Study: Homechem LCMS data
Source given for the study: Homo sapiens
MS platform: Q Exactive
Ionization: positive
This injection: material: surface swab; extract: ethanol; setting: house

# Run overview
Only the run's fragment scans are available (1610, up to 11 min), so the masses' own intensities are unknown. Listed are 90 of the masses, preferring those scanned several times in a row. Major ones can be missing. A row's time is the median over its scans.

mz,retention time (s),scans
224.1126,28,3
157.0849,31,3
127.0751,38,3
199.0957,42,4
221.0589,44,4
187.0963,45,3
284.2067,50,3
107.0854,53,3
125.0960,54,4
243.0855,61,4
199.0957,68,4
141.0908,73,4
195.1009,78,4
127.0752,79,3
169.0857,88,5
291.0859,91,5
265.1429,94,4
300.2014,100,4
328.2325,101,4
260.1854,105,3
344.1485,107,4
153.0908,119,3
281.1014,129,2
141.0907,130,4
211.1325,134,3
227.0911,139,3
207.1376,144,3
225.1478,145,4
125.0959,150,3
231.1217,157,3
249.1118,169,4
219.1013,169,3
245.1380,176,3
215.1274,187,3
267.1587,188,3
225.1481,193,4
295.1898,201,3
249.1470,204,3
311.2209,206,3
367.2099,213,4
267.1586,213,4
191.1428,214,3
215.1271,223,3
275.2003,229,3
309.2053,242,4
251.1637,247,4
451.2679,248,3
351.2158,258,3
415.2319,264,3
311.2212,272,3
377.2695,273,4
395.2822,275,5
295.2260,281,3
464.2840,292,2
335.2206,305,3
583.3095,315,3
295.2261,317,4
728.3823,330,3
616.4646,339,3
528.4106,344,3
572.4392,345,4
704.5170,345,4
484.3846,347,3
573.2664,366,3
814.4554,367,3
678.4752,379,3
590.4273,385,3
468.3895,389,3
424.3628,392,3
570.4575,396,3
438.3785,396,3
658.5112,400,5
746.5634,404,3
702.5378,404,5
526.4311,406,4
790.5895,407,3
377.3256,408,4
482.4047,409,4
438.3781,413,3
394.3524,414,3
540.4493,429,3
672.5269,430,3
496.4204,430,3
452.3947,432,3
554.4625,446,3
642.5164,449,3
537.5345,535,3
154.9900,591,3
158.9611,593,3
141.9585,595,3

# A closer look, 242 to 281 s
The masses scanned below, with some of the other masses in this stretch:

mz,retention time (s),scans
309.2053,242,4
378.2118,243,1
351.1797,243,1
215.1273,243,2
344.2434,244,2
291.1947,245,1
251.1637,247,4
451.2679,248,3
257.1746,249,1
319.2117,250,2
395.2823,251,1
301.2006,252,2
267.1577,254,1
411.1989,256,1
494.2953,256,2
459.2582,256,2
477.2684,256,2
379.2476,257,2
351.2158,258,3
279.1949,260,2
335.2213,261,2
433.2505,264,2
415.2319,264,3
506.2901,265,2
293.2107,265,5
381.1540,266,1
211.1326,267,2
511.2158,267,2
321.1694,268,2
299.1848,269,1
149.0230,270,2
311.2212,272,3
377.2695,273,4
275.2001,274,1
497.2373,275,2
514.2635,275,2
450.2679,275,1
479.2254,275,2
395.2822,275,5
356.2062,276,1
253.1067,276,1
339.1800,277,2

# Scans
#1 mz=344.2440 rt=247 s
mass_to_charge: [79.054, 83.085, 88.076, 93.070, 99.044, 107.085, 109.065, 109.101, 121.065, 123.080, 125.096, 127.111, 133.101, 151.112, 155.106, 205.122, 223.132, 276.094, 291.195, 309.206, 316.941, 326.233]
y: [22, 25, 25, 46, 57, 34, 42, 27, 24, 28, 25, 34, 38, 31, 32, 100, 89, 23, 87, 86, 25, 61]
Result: Best ion formula, uncertain: C18H34NO5+.
Peaks:
  79.054 C6H7+
  83.085 C6H11+
  93.070 C7H9+
  99.044 C5H7O2+
  107.085 C8H11+
  109.065 C7H9O+
  109.101 C8H13+
  121.065 C8H9O+
  123.080 C8H11O+
  125.096 C8H13O+
  127.111 C8H15O+
  133.101 C10H13+
  151.112 C10H15O+ (loss of C8H19NO4)
  155.106 C9H15O2+ (loss of C9H19NO3)
  291.195 C18H27O3+ (loss of 2 H2O + NH3)
  309.206 C18H29O4+ (loss of H2O + NH3)
  326.233 C18H32NO4+ (loss of H2O)

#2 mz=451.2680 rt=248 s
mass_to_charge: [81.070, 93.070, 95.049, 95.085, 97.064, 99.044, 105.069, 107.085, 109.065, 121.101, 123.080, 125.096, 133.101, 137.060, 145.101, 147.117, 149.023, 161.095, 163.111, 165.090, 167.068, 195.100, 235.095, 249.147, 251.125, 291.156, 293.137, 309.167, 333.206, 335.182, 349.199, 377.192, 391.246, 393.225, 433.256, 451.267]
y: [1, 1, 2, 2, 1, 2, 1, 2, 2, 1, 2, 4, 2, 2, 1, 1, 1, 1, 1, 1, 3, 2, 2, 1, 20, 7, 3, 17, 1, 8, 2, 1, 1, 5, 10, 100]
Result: Neutral losses: H2O to 433.256. By mass alone: 163.111 C11H15O+, 147.117 C11H15+, 145.101 C11H13+, 137.060 C8H9O2+, 133.101 C10H13+, 125.096 C8H13O+, 123.080 C8H11O+, 121.101 C9H13+, 109.065 C7H9O+, 107.085 C8H11+, 105.069 C8H9+, 99.044 C5H7O2+, 97.064 C6H9O+, 95.085 C7H11+, 95.049 C6H7O+, 93.070 C7H9+, 81.070 C6H9+.

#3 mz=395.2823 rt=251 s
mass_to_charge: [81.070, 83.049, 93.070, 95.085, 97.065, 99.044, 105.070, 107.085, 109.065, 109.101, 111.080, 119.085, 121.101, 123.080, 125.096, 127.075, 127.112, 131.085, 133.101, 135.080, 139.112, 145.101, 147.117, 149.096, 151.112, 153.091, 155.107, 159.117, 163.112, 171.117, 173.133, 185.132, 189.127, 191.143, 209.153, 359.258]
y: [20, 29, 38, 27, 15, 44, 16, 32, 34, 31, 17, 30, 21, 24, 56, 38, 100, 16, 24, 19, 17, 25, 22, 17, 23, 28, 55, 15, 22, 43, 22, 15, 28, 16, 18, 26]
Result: Ranked ion formulas (unconfirmed): C20H43O5S+ 0.17. By mass alone: 173.133 C13H17+, 171.117 C13H15+, 163.112 C11H15O+, 159.117 C12H15+, 155.107 C9H15O2+, 153.091 C9H13O2+, 151.112 C10H15O+, 149.096 C10H13O+, 147.117 C11H15+, 145.101 C11H13+, 139.112 C9H15O+, 135.080 C9H11O+, 133.101 C10H13+, 131.085 C10H11+, 127.112 C8H15O+, 127.075 C7H11O2+, 125.096 C8H13O+, 123.080 C8H11O+, 121.101 C9H13+, 119.085 C9H11+, 111.080 C7H11O+, 109.101 C8H13+, 109.065 C7H9O+, 107.085 C8H11+, 105.070 C8H9+, 99.044 C5H7O2+, 97.065 C6H9O+, 95.085 C7H11+, 93.070 C7H9+, 83.049 C5H7O+, 81.070 C6H9+.

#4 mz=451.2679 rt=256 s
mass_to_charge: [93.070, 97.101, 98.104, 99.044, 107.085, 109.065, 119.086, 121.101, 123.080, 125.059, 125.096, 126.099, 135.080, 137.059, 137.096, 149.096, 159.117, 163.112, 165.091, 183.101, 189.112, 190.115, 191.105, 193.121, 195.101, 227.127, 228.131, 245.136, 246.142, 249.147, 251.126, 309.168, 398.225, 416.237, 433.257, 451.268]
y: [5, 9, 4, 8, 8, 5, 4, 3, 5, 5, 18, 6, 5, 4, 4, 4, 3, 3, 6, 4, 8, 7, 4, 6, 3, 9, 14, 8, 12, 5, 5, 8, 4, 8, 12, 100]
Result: Neutral losses: H2O to 433.257. By mass alone: 163.112 C11H15O+, 149.096 C10H13O+, 137.096 C9H13O+, 135.080 C9H11O+, 125.096 C8H13O+, 125.059 C7H9O2+, 123.080 C8H11O+, 121.101 C9H13+, 119.086 C9H11+, 109.065 C7H9O+, 107.085 C8H11+, 99.044 C5H7O2+, 97.101 C7H13+, 93.070 C7H9+.

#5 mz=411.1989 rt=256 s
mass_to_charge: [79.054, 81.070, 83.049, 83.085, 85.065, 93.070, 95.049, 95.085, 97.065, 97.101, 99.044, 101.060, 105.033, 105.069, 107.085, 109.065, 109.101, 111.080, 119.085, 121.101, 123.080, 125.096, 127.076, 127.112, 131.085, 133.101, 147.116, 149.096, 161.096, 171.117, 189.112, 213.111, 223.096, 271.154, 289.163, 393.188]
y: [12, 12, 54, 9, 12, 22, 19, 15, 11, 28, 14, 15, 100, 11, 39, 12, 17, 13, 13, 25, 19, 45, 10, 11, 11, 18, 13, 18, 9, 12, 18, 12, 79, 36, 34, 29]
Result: Ranked ion formulas (unconfirmed): C19H32NaO8+ 0.45. Neutral losses: H2O to 393.188. By mass alone: 171.117 C13H15+, 149.096 C10H13O+, 147.116 C11H15+, 133.101 C10H13+, 131.085 C10H11+, 127.112 C8H15O+, 125.096 C8H13O+, 123.080 C8H11O+, 121.101 C9H13+, 119.085 C9H11+, 111.080 C7H11O+, 109.101 C8H13+, 109.065 C7H9O+, 107.085 C8H11+, 105.069 C8H9+, 101.060 C5H9O2+, 99.044 C5H7O2+, 97.101 C7H13+, 97.065 C6H9O+, 95.085 C7H11+, 95.049 C6H7O+, 93.070 C7H9+, 85.065 C5H9O+, 83.085 C6H11+, 83.049 C5H7O+, 81.070 C6H9+, 79.054 C6H7+.

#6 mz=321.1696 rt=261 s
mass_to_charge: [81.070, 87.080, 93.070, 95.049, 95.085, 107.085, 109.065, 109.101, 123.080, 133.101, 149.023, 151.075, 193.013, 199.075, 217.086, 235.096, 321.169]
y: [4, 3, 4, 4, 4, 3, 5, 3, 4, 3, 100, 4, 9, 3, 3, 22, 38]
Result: Likely formula C18H24O5 ([M+H]+, ion C18H25O5+).
Peaks:
  95.049 C6H7O+
  95.085 C7H11+
  109.065 C7H9O+
  149.023 C8H5O3+ (loss of C10H20O2)
  193.013 C9H5O5+ (loss of C9H20)
  235.096 C13H15O4+ (loss of C5H10O)
  321.169 precursor

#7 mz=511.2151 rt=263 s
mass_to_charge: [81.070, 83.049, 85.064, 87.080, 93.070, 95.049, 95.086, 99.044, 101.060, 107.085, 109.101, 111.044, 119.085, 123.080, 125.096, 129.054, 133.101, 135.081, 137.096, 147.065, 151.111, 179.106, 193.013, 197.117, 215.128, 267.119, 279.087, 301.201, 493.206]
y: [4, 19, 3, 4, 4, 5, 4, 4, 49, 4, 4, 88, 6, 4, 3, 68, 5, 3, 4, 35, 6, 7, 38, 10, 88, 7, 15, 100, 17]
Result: Best ion formula, uncertain: C25H35O11+.
Peaks:
  83.049 C5H7O+
  93.070 C7H9+
  95.049 C6H7O+
  101.060 C5H9O2+
  107.085 C8H11+
  109.101 C8H13+
  111.044 C6H7O2+
  119.085 C9H11+
  123.080 C8H11O+
  129.054 C6H9O3+
  133.101 C10H13+
  137.096 C9H13O+
  147.065 C6H11O4+
  151.111 C10H15O+
  179.106 C11H15O2+
  193.013 C9H5O5+
  197.117 C11H17O3+
  215.128 C11H19O4+
  301.201 C16H29O5+
  493.206 C25H33O10+ (loss of H2O)

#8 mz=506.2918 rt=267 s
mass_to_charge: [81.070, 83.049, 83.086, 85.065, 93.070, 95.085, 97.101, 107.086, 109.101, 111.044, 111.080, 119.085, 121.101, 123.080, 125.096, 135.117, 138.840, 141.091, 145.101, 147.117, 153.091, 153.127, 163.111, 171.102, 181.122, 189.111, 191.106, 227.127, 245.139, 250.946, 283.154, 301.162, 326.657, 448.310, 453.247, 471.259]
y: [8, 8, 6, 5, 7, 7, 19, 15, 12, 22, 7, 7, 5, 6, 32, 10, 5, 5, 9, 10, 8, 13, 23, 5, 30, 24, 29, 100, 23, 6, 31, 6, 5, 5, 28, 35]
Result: Best ion formula, uncertain: C22H45NNaO10+. Another ion of the same compound would help confirm this.
Peaks:
  81.070 C6H9+
  83.049 C5H7O+
  83.086 C6H11+
  85.065 C5H9O+
  93.070 C7H9+
  95.085 C7H11+
  97.101 C7H13+
  107.086 C8H11+
  109.101 C8H13+
  111.044 C6H7O2+
  111.080 C7H11O+
  119.085 C9H11+
  121.101 C9H13+
  123.080 C8H11O+
  125.096 C8H13O+
  135.117 C10H15+
  141.091 C8H13O2+
  145.101 C11H13+
  147.117 C11H15+
  153.091 C9H13O2+
  153.127 C10H17O+
  163.111 C11H15O+
  171.102 C9H15O3+
  181.122 C11H17O2+
  189.111 C9H17O4+
  191.106 C12H15O2+
  227.127 C12H19O4+
  301.162 C13H26NaO6+

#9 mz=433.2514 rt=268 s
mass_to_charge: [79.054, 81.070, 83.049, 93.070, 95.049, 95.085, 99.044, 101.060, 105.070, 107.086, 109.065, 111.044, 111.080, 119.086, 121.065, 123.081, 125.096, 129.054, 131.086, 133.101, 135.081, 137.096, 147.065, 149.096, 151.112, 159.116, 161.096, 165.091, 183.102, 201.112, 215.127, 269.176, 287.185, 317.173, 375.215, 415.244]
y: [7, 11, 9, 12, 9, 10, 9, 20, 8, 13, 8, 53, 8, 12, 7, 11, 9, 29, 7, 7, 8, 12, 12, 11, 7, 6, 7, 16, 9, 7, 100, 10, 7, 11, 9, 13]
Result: By mass alone: 165.091 C10H13O2+, 159.116 C12H15+, 151.112 C10H15O+, 147.065 C6H11O4+, 137.096 C9H13O+, 135.081 C9H11O+, 133.101 C10H13+, 131.086 C10H11+, 129.054 C6H9O3+, 125.096 C8H13O+, 123.081 C8H11O+, 121.065 C8H9O+, 119.086 C9H11+, 111.080 C7H11O+, 111.044 C6H7O2+, 109.065 C7H9O+, 107.086 C8H11+, 105.070 C8H9+, 101.060 C5H9O2+, 99.044 C5H7O2+, 95.085 C7H11+, 95.049 C6H7O+, 93.070 C7H9+, 83.049 C5H7O+, 81.070 C6H9+, 79.054 C6H7+.

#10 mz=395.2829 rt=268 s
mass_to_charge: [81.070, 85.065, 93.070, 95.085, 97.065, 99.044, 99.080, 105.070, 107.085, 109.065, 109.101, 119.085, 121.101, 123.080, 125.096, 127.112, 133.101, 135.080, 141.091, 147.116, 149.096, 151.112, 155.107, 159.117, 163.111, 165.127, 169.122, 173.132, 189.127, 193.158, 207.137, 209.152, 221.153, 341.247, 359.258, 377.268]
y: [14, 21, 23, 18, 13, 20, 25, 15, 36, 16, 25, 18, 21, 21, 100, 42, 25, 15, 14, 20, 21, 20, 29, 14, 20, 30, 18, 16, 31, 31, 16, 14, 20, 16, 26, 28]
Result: By mass alone: 173.132 C13H17+, 169.122 C10H17O2+, 165.127 C11H17O+, 163.111 C11H15O+, 159.117 C12H15+, 155.107 C9H15O2+, 151.112 C10H15O+, 149.096 C10H13O+, 147.116 C11H15+, 141.091 C8H13O2+, 135.080 C9H11O+, 133.101 C10H13+, 127.112 C8H15O+, 125.096 C8H13O+, 123.080 C8H11O+, 121.101 C9H13+, 119.085 C9H11+, 109.101 C8H13+, 109.065 C7H9O+, 107.085 C8H11+, 105.070 C8H9+, 99.080 C6H11O+, 99.044 C5H7O2+, 97.065 C6H9O+, 95.085 C7H11+, 93.070 C7H9+, 85.065 C5H9O+, 81.070 C6H9+.

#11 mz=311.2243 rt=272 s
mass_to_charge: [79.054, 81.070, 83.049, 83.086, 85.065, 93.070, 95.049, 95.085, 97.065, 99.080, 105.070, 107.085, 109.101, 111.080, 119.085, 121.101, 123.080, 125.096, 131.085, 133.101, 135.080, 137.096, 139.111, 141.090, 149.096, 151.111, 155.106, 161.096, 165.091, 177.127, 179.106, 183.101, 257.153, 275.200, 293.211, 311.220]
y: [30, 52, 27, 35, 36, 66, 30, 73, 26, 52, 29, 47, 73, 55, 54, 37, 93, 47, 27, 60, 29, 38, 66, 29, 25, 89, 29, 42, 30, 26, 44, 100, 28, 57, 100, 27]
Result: By mass alone: 133.101 C10H13+, 121.101 C9H13+, 119.085 C9H11+, 111.080 C7H11O+, 109.101 C8H13+, 107.085 C8H11+, 105.070 C8H9+, 99.080 C6H11O+, 97.065 C6H9O+, 95.085 C7H11+, 95.049 C6H7O+, 93.070 C7H9+, 85.065 C5H9O+, 83.086 C6H11+, 83.049 C5H7O+, 81.070 C6H9+, 79.054 C6H7+.

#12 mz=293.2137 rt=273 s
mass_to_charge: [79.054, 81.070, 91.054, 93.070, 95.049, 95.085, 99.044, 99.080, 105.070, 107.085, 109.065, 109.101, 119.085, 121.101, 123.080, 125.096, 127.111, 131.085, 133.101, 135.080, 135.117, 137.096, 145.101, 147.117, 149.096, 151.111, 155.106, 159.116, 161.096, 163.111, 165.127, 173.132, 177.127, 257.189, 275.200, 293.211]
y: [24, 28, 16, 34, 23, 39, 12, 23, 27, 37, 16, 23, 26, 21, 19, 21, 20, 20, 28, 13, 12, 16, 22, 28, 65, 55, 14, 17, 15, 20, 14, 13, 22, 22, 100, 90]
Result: By mass alone: 93.070 C7H9+, 91.054 C7H7+, 81.070 C6H9+, 79.054 C6H7+. Commonly read as 91.054 (benzyl or tropylium), though other structures fit.

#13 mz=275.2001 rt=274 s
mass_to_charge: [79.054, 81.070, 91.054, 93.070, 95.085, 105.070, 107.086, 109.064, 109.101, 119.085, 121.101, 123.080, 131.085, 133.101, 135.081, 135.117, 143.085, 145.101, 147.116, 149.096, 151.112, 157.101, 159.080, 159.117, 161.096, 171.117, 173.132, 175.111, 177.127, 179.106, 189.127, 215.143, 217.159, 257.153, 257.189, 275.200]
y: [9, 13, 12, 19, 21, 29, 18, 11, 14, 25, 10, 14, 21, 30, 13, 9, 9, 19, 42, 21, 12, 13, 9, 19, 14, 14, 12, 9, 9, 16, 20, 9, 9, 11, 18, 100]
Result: Ion formula C18H27O2+; adduct and structure open. Class: Fatty Acyls.
Peaks:
  79.054 C6H7+ (loss of C12H20O2)
  81.070 C6H9+ (loss of C12H18O2)
  91.054 C7H7+ (loss of C11H20O2)
  93.070 C7H9+ (loss of C11H18O2)
  95.085 C7H11+ (loss of C11H16O2)
  105.070 C8H9+ (loss of C10H18O2)
  107.086 C8H11+ (loss of C10H16O2)
  109.064 C7H9O+ (loss of C11H18O)
  109.101 C8H13+ (loss of C10H14O2)
  119.085 C9H11+ (loss of C9H16O2)
  121.101 C9H13+ (loss of C9H14O2)
  123.080 C8H11O+ (loss of C10H16O)
  131.085 C10H11+ (loss of C8H16O2)
  133.101 C10H13+ (loss of C8H14O2)
  135.081 C9H11O+ (loss of C9H16O)
  135.117 C10H15+ (loss of C8H12O2)
  143.085 C11H11+ (loss of C7H16O2)
  145.101 C11H13+ (loss of C7H14O2)
  147.116 C11H15+ (loss of C7H12O2)
  149.096 C10H13O+ (loss of C8H14O)
  151.112 C10H15O+ (loss of C8H12O)
  157.101 C12H13+ (loss of C6H14O2)
  159.080 C11H11O+ (loss of C7H16O)
  159.117 C12H15+ (loss of C6H12O2)
  161.096 C11H13O+ (loss of C7H14O)
  171.117 C13H15+ (loss of C5H12O2)
  173.132 C13H17+ (loss of C5H10O2)
  175.111 C12H15O+ (loss of C6H12O)
  177.127 C12H17O+ (loss of C6H10O)
  179.106 C11H15O2+ (loss of C7H12)
  189.127 C13H17O+ (loss of C5H10O)
  215.143 C15H19O+ (loss of C3H8O)
  217.159 C15H21O+ (loss of C3H6O)
  257.189 C18H25O+ (loss of H2O)
  275.200 precursor

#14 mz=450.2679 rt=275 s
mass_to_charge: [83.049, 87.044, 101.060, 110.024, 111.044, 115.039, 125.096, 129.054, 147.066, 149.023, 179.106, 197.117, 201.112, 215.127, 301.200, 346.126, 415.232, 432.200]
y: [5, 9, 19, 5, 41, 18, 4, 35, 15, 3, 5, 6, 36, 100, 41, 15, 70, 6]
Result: Likely formula C21H36O9 ([M+NH4]+, ion C21H40NO9+).
Peaks:
  83.049 C5H7O+
  87.044 C4H7O2+
  101.060 C5H9O2+
  111.044 C6H7O2+
  115.039 C5H7O3+
  129.054 C6H9O3+
  147.066 C6H11O4+
  179.106 C11H15O2+
  197.117 C11H17O3+
  201.112 C10H17O4+
  215.127 C11H19O4+
  301.200 C16H29O5+ (loss of C5H11NO4)
  415.232 C21H35O8+ (loss of H2O + NH3)

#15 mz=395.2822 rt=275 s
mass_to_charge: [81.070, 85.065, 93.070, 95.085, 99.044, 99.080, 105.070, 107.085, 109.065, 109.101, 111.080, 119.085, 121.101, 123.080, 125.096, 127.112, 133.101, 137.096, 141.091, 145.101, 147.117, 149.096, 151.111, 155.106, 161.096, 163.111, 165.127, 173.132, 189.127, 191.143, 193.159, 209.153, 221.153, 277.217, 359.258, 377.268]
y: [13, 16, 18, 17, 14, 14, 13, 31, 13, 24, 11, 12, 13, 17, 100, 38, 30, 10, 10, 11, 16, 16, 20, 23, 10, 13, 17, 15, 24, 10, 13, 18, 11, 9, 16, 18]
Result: Ranked ion formulas (unconfirmed): C20H43O5S+ 0.20. By mass alone: 173.132 C13H17+, 165.127 C11H17O+, 163.111 C11H15O+, 155.106 C9H15O2+, 151.111 C10H15O+, 149.096 C10H13O+, 147.117 C11H15+, 145.101 C11H13+, 141.091 C8H13O2+, 137.096 C9H13O+, 133.101 C10H13+, 127.112 C8H15O+, 125.096 C8H13O+, 123.080 C8H11O+, 121.101 C9H13+, 119.085 C9H11+, 111.080 C7H11O+, 109.101 C8H13+, 109.065 C7H9O+, 107.085 C8H11+, 105.070 C8H9+, 99.080 C6H11O+, 99.044 C5H7O2+, 95.085 C7H11+, 93.070 C7H9+, 85.065 C5H9O+, 81.070 C6H9+.

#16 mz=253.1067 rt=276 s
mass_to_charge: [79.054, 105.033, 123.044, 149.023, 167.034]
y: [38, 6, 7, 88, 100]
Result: Ion formula C13H17O5+; adduct and structure open. Class: Benzene and substituted derivatives.
Peaks:
  79.054 C6H7+ (loss of C7H10O5)
  105.033 C7H5O+ (loss of C6H12O4)
  123.044 C7H7O2+ (loss of C6H10O3)
  149.023 C8H5O3+ (loss of C5H12O2)
  167.034 C8H7O4+ (loss of C5H10O)

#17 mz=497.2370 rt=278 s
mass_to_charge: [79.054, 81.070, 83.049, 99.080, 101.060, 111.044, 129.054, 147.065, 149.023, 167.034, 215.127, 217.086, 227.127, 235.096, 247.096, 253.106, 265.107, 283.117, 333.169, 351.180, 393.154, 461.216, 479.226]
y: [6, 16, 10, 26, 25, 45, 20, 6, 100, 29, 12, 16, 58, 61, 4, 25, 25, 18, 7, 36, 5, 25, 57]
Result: Ion formula C25H37O10+; adduct and structure open.
Peaks:
  79.054 C6H7+
  81.070 C6H9+
  83.049 C5H7O+
  99.080 C6H11O+
  101.060 C5H9O2+
  111.044 C6H7O2+
  129.054 C6H9O3+
  147.065 C6H11O4+
  149.023 C8H5O3+
  167.034 C8H7O4+
  215.127 C11H19O4+
  217.086 C13H13O3+
  227.127 C12H19O4+
  235.096 C13H15O4+
  247.096 C14H15O4+
  253.106 C13H17O5+
  265.107 C14H17O5+
  283.117 C14H19O6+
  333.169 C19H25O5+ (loss of C6H12O5)
  351.180 C19H27O6+ (loss of C6H10O4)
  393.154 C20H25O8+ (loss of C5H12O2)
  461.216 C25H33O8+ (loss of 2 H2O)
  479.226 C25H35O9+ (loss of H2O)

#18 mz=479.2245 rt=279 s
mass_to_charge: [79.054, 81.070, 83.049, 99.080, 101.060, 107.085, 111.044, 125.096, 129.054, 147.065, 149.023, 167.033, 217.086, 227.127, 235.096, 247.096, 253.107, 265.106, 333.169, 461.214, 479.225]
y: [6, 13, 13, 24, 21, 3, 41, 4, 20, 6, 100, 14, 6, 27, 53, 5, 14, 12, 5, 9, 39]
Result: Ranked ion formulas (unconfirmed): C23H36NaO9+ 0.61. If right, neutral C23H36O9, [M+Na]+. If C23H36NaO9+: fragments: 461.214 C23H34NaO8+, 333.169 C19H25O5+, 265.106 C14H17O5+, 253.107 C13H17O5+, 247.096 C14H15O4+, 235.096 C13H15O4+, 227.127 C12H19O4+, 217.086 C13H13O3+, 167.033 C8H7O4+, 149.023 C8H5O3+, 147.065 C6H11O4+, 129.054 C6H9O3+, 111.044 C6H7O2+, 101.060 C5H9O2+, 99.080 C6H11O+, 83.049 C5H7O+, 81.070 C6H9+, 79.054 C6H7+.

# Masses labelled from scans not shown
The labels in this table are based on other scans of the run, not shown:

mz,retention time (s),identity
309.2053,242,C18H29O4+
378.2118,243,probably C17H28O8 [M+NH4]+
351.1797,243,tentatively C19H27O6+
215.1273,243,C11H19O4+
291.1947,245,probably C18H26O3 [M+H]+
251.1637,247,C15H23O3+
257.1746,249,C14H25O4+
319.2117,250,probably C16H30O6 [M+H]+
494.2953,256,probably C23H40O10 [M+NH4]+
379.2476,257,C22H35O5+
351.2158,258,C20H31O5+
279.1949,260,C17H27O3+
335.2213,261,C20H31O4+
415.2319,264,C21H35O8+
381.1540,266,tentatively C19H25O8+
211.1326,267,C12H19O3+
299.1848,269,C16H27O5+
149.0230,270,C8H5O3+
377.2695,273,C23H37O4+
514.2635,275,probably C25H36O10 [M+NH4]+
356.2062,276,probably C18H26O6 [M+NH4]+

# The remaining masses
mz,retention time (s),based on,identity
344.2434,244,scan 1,tentatively C18H34NO5+
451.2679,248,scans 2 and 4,unknown
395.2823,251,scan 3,unknown
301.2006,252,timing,probably [M+H-H2O]+ of the molecule that gives 319.2117 (C16H30O6)
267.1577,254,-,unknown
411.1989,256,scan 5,unknown
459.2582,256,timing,probably [M+H-H2O]+ of the molecule that gives 494.2953 (C23H40O10)
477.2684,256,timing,probably [M+H]+ of the molecule that gives 494.2953 (C23H40O10)
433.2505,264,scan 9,unknown
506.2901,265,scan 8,tentatively C22H45NNaO10+
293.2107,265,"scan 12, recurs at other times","unknown (perhaps background, or a peak's tail)"
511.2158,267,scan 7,tentatively C25H35O11+
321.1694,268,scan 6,probably C18H24O5 [M+H]+
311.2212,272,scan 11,unknown
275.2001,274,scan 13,C18H27O2+
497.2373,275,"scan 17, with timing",probably [M+H]+ of the molecule that gives 514.2635 (C25H36O10)
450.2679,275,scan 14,probably C21H36O9 [M+NH4]+
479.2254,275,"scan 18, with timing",probably [M+H-H2O]+ of the molecule that gives 514.2635 (C25H36O10)
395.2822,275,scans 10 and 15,unknown
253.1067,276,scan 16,C13H17O5+
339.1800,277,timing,probably [M+H]+ of the molecule that gives 356.2062 (C18H26O6)

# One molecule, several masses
- At 250 s, 2 masses probably come from one molecule, C16H30O6: 319.2117 [M+H]+ and 301.2006 [M+H-H2O]+.
- At 256 s, 3 masses probably come from one molecule, C23H40O10: 494.2953 [M+NH4]+, 477.2684 [M+H]+ and 459.2582 [M+H-H2O]+.
- At 275 s, 3 masses probably come from one molecule, C25H36O10: 514.2635 [M+NH4]+, 497.2373 [M+H]+ and 479.2254 [M+H-H2O]+.
- At 276 s, 2 masses probably come from one molecule, C18H26O6: 356.2062 [M+NH4]+ and 339.1800 [M+H]+.